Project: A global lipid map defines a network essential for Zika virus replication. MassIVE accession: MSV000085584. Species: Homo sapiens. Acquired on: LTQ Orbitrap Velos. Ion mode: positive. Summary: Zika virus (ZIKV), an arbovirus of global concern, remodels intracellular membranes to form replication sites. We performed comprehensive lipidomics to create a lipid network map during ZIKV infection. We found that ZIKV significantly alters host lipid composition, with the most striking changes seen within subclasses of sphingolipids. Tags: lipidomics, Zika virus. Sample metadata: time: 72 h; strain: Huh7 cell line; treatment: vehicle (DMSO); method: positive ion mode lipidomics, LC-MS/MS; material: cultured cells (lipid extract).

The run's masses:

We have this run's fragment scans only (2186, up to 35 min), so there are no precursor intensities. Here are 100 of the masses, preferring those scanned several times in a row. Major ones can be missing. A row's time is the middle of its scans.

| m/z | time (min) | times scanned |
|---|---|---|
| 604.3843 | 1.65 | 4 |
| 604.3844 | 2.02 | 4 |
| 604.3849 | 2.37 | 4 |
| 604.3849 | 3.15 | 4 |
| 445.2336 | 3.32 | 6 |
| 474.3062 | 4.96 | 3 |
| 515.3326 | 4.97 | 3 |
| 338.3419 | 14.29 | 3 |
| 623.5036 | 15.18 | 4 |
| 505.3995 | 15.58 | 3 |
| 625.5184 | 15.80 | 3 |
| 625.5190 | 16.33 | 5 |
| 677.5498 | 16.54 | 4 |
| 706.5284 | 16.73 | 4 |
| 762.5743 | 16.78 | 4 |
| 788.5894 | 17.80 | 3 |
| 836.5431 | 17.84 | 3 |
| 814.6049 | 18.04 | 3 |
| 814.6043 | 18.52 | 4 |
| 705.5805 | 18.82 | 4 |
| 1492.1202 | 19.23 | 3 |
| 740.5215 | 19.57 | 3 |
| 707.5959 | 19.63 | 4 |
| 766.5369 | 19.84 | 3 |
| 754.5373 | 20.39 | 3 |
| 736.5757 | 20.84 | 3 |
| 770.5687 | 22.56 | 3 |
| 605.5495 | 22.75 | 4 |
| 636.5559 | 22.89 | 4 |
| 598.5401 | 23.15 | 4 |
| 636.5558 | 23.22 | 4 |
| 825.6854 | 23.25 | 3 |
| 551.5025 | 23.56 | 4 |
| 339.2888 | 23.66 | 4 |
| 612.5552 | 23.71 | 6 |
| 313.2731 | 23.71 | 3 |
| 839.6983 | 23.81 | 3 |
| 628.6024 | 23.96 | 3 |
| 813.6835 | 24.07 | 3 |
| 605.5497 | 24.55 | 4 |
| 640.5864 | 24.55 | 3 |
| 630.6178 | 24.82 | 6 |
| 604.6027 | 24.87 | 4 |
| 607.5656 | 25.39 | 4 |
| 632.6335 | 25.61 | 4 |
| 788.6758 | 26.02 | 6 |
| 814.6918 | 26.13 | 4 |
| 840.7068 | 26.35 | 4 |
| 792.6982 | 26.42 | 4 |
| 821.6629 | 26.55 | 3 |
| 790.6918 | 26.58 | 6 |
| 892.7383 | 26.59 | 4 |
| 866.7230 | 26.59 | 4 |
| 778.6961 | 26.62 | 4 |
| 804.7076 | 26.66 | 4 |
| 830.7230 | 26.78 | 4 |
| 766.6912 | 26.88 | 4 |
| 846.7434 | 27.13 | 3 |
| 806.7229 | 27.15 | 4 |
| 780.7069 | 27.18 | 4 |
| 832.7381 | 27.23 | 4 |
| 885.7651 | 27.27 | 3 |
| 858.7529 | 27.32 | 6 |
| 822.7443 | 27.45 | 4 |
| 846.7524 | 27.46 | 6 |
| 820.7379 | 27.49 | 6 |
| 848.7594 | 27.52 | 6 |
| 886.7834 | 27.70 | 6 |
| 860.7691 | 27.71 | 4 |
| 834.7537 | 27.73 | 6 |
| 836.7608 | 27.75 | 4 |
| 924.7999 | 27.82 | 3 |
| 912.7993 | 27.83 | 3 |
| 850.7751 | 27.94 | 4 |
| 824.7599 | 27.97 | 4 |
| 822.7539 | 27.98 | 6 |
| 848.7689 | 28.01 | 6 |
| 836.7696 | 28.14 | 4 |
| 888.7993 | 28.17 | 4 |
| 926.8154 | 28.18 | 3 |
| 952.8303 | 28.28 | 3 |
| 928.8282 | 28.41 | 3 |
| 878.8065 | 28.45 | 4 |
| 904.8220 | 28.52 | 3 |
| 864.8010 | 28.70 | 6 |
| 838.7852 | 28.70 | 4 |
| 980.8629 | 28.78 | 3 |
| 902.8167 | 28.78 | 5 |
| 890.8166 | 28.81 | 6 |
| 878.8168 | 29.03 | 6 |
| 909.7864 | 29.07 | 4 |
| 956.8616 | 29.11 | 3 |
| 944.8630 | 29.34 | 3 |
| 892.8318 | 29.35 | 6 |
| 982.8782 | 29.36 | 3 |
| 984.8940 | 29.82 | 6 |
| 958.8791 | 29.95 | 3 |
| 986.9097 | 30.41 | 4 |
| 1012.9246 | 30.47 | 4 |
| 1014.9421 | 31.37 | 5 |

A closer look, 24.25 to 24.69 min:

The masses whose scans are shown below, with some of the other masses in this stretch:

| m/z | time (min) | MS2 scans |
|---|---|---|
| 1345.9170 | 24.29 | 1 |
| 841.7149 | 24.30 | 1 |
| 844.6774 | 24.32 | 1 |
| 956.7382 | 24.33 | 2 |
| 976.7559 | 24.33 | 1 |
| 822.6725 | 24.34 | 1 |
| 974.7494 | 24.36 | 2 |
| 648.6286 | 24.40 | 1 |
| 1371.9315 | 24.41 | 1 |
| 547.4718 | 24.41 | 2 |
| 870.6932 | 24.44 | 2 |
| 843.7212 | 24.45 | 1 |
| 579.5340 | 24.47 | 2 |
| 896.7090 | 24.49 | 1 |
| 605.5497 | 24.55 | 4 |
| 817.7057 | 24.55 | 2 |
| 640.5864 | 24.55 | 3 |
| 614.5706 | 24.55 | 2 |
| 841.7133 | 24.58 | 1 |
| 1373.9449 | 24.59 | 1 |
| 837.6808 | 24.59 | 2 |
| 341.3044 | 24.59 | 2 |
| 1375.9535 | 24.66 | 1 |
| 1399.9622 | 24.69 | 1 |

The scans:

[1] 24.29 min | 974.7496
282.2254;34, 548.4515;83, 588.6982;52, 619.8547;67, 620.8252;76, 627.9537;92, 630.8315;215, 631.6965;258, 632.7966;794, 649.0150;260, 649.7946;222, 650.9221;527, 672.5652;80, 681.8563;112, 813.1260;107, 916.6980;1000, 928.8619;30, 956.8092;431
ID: Best ion formula, uncertain: C54H104NO13+. A better scan would help confirm this.

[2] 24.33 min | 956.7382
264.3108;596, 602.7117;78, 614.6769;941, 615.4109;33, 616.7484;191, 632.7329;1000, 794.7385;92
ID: Composition C54H102NO12+; not identified further. A better scan would help confirm this.

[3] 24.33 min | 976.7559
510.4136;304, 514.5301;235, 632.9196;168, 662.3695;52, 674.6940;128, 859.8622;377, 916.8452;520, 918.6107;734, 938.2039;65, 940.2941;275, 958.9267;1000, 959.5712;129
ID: Best ion formula, uncertain: C54H104NO13+. The selected precursor is its M+2 isotope peak.

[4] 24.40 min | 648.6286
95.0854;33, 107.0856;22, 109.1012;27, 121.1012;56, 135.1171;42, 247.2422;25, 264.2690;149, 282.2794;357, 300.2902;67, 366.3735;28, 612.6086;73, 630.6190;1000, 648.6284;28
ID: Precursor loses H2O to 630.6190. Peaks explained: 630.6190 C42H80NO2+, 612.6086 C42H78NO+, 282.2794 C18H36NO+, 264.2690 C18H34N+. Tentatively the lipid Cer 42:2;O2 (C42H81NO3, [M+H]+).

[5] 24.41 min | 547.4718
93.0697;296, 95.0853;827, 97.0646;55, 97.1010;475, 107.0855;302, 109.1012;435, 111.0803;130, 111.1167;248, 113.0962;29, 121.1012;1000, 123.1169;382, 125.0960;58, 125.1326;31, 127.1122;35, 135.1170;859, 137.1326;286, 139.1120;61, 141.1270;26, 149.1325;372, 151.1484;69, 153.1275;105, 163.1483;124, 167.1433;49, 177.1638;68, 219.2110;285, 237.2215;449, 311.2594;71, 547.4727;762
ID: Ion C35H63O4+, likely [M+H-H2O]+ of C35H64O5; structure open. Likely class: Glycerolipids.

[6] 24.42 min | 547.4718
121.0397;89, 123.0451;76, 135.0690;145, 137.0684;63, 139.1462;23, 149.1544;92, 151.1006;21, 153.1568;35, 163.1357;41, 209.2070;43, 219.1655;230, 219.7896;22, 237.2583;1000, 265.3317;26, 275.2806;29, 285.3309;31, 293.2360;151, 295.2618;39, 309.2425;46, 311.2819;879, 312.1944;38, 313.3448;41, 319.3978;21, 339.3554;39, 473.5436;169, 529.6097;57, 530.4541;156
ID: Assigned ions: 309.2425 C19H33O3+, 237.2583 C17H33+, 123.0451 C7H7O2+. Best ion formula, uncertain: C35H63O4+. Much of the strong signal is not assigned to this ion.

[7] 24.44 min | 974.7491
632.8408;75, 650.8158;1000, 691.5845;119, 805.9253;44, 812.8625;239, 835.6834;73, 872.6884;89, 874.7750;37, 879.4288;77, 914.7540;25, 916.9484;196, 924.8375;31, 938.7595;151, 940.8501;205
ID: Best ion formula, uncertain: C54H104NO13+. A better scan would help confirm this. Much of the strong signal is not assigned to this ion.

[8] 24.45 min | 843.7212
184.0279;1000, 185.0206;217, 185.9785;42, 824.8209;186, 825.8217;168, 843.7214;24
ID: Tentatively the lipid SM 44:2;O2 (C49H97N2O6P, [M+H]+). The selected precursor is its M+2 isotope peak.

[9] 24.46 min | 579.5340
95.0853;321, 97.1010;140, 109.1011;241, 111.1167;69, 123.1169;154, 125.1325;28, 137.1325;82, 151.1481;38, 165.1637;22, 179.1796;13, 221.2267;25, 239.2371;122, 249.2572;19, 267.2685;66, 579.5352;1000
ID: Assigned ions: 239.2371 C16H31O+, 137.1325 C10H17+, 123.1169 C9H15+, 109.1011 C8H13+, 97.1010 C7H13+, 95.0853 C7H11+. Composition C37H71O4+; not identified further. Likely class: Glycerolipids.

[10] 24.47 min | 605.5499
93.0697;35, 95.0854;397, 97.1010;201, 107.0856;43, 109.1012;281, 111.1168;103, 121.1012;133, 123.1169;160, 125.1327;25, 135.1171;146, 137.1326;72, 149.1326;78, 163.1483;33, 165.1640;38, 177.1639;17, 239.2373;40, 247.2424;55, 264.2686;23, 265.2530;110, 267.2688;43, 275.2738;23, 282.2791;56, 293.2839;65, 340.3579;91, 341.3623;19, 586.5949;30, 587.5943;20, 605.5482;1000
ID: Assigned product ions: 135.1171 C10H15+, 123.1169 C9H15+, 121.1012 C9H13+, 109.1012 C8H13+, 97.1010 C7H13+, 95.0854 C7H11+. Ion C39H73O4+, likely [M+H-H2O]+ of C39H74O5; structure open. Likely class: Glycerolipids.

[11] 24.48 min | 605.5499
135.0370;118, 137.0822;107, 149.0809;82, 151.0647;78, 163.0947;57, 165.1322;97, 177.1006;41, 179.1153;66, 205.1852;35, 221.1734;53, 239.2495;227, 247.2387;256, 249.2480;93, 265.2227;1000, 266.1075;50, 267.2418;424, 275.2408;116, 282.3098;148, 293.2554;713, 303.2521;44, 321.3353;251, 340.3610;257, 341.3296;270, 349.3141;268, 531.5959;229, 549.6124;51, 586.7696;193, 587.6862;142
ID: Composition C39H73O4+; not identified further. A better scan would help confirm this.

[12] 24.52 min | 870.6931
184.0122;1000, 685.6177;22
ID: Best ion formula, uncertain: C50H97NO8P+.

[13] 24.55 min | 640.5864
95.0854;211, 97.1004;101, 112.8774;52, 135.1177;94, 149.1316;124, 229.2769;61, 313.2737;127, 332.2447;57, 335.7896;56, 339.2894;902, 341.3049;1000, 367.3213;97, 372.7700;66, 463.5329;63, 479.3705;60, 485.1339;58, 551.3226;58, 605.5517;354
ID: Appears at about the same time as scan 10, and together they fit one molecule, C39H74O5, as [M+H-H2O]+ there and [M+NH4]+ here. Peaks explained: 341.3049 C21H41O3+, 339.2894 C21H39O3+. Lipid: DG 18:0_18:1 (C39H74O5, [M+NH4]+). Double-bond positions are not determined.

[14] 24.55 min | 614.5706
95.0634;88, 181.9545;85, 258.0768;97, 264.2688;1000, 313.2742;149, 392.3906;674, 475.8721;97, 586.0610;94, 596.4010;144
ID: Best ion formula, uncertain: C37H76NO5+. A better scan would help confirm this.

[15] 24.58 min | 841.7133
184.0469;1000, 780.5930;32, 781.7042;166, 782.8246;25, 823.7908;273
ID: Best ion formula, uncertain: C49H98N2O6P+. A better scan would help confirm this.

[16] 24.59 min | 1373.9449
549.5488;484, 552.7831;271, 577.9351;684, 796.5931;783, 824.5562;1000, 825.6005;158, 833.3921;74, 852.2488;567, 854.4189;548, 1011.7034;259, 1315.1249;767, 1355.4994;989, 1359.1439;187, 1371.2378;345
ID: Best ion formula, uncertain: C75H139O17P2+. Another ion of the same compound would help confirm this. Much of the strong signal is not assigned to this ion.

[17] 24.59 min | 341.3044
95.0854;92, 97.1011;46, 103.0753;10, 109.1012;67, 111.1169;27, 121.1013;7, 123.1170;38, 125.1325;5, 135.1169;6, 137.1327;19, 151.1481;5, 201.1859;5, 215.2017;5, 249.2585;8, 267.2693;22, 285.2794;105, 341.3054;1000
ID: Fragments: 285.2794 C18H37O2+, 123.1170 C9H15+, 111.1169 C8H15+, 109.1012 C8H13+, 97.1011 C7H13+, 95.0854 C7H11+. Composition C21H41O3+; not identified further. Likely class: Glycerolipids.

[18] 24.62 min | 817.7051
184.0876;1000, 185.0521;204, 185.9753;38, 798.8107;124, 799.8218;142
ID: Tentatively the lipid SM 42:1;O2 (C47H95N2O6P, [M+H]+). The selected precursor is its M+2 isotope peak.

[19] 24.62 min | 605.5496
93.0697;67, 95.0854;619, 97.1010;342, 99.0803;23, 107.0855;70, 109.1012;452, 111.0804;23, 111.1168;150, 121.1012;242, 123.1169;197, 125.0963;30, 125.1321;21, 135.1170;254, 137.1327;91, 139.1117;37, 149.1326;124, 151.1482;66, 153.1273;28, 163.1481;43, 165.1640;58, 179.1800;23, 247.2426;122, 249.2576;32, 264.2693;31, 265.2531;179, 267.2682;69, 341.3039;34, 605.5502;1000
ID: Comes out with scan 13, and together they fit one molecule, C39H74O5, as [M+NH4]+ there and [M+H-H2O]+ here. The ion is then C39H73O4+.

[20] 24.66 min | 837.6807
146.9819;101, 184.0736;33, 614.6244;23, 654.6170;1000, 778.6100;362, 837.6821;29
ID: Precursor loses C3H9N to 778.6100. Assigned product ions: 778.6100 C44H86NNaO6P+, 146.9819 C2H5NaO4P+. Likely the lipid SM 42:1;O2 (C47H95N2O6P, [M+Na]+).

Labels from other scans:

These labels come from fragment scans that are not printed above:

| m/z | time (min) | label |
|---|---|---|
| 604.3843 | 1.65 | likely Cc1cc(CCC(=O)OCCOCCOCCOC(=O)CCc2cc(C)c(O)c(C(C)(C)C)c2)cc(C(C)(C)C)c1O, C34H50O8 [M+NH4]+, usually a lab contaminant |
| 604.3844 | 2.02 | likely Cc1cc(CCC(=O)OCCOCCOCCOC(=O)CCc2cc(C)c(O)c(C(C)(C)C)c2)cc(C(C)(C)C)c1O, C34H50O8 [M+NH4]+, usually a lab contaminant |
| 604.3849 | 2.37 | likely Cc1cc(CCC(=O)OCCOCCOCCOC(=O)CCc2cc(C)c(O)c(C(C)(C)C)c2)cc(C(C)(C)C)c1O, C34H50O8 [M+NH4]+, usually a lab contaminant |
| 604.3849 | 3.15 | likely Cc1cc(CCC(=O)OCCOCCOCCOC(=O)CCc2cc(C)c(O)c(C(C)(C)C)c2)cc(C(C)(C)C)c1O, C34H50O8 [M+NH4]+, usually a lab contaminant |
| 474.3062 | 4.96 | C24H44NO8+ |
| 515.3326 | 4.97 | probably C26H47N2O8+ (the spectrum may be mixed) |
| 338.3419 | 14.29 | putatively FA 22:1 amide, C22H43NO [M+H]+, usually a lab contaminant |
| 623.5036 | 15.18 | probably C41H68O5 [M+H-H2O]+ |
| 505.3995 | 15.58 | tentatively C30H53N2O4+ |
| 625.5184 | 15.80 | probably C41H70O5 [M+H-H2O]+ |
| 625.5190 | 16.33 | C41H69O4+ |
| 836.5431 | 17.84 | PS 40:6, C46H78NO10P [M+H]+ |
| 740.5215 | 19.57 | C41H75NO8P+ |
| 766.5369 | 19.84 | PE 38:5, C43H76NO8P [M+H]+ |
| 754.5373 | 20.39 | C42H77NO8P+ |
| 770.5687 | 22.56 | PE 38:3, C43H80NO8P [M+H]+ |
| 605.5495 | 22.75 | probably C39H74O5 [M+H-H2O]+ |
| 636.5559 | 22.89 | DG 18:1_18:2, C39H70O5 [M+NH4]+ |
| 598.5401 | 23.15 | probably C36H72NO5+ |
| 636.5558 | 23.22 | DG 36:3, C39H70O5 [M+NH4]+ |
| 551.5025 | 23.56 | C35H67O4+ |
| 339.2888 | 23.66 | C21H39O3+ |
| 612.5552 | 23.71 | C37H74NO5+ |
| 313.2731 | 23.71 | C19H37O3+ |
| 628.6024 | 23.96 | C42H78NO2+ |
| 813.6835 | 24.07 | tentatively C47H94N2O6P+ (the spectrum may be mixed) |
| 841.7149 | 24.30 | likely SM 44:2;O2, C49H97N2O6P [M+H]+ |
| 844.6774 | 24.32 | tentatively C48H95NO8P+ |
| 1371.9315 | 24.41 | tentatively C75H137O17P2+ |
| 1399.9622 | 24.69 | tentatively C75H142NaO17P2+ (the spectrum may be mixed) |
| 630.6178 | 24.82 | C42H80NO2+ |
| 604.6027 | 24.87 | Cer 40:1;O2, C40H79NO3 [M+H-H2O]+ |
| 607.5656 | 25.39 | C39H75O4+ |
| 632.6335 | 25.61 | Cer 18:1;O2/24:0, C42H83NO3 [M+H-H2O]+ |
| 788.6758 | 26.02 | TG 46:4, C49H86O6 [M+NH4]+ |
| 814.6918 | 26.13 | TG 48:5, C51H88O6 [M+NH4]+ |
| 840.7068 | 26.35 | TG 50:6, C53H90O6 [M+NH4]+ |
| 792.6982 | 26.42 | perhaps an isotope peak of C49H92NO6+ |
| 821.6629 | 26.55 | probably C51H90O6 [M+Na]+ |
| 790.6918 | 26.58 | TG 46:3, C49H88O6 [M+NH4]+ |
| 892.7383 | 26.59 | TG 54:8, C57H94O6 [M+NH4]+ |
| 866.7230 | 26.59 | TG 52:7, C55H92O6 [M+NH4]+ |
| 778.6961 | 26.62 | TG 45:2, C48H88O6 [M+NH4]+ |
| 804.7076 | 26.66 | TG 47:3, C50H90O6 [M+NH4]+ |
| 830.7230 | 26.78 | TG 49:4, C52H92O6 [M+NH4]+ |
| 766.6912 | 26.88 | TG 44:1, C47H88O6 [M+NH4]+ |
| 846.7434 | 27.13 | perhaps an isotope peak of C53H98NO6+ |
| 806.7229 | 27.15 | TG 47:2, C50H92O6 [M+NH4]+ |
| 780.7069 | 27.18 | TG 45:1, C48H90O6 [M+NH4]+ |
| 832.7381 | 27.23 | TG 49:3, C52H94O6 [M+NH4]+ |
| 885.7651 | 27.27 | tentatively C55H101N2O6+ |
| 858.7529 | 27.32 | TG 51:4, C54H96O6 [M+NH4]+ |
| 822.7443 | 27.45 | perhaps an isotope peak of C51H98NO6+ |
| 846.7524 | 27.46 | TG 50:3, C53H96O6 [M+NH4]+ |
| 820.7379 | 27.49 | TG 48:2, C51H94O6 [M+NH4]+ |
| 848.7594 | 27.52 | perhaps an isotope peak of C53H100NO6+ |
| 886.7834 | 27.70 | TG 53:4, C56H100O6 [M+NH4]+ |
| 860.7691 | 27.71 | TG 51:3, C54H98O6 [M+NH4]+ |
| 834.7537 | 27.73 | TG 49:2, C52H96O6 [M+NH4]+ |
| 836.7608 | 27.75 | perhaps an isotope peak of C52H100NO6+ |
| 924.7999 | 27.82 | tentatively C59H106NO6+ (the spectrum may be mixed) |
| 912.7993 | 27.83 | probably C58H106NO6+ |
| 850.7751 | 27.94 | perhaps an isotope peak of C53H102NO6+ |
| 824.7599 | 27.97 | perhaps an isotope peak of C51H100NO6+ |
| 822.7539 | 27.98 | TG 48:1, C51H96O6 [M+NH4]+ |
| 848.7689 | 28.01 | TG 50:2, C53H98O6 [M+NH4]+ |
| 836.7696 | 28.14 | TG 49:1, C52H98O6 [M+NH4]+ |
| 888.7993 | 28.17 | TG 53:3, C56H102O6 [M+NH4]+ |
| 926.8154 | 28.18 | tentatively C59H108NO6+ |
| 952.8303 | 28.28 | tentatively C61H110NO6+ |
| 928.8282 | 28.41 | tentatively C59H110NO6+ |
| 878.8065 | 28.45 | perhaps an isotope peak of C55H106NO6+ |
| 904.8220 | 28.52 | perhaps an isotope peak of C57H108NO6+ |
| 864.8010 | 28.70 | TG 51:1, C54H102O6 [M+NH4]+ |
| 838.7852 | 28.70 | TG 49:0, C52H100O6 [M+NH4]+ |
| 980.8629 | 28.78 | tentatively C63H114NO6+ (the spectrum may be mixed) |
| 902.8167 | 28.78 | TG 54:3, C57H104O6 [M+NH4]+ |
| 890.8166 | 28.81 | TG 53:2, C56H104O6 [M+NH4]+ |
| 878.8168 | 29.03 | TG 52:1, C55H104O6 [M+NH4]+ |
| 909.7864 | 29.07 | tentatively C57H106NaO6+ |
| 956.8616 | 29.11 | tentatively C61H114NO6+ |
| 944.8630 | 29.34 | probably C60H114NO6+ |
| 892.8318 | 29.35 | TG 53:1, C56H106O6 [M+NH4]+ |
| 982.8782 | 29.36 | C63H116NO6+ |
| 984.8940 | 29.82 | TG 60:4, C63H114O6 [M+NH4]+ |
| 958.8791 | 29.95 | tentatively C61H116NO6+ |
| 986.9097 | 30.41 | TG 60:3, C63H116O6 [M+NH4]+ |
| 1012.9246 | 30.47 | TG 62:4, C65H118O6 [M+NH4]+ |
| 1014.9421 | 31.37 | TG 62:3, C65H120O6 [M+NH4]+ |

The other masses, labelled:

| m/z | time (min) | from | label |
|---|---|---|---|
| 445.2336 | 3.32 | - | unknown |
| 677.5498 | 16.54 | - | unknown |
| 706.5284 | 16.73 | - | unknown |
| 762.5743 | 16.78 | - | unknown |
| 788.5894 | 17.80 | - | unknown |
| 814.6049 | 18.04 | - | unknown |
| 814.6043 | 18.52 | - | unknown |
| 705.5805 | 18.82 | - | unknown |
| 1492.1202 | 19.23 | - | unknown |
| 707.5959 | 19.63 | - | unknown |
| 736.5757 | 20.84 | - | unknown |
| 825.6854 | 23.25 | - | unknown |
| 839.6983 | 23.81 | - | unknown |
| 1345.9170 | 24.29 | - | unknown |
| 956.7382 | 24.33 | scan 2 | probably C54H102NO12+ |
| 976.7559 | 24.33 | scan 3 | perhaps an isotope peak of C54H104NO13+ |
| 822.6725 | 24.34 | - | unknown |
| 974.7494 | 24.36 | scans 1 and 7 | tentatively C54H104NO13+ |
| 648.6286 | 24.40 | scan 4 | tentatively Cer 42:2;O2, C42H81NO3 [M+H]+ |
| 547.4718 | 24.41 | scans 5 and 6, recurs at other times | probably C35H64O5 [M+H-H2O]+ (perhaps background, or a peak's tail) |
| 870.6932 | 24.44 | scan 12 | tentatively C50H97NO8P+ |
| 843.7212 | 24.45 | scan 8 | perhaps an isotope peak of C49H98N2O6P+ |
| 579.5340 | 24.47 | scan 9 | C37H71O4+ |
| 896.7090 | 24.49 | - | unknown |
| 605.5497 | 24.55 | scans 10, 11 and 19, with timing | probably [M+H-H2O]+ of the molecule that gives 640.5864 (DG 18:0_18:1) |
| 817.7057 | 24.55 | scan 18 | perhaps an isotope peak of C47H96N2O6P+ |
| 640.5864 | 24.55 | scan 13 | DG 18:0_18:1, C39H74O5 [M+NH4]+ |
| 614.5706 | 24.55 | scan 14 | tentatively C37H76NO5+ |
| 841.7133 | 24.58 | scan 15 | tentatively C49H98N2O6P+ |
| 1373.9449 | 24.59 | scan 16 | tentatively C75H139O17P2+ (the spectrum may be mixed) |
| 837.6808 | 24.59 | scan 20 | likely SM 42:1;O2, C47H95N2O6P [M+Na]+ |
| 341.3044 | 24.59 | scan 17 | C21H41O3+ |
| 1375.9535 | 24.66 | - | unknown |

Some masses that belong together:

- At 24.55 min, 2 masses probably come from one molecule, DG 18:0_18:1 (C39H74O5): 640.5864 [M+NH4]+ and 605.5497 [M+H-H2O]+.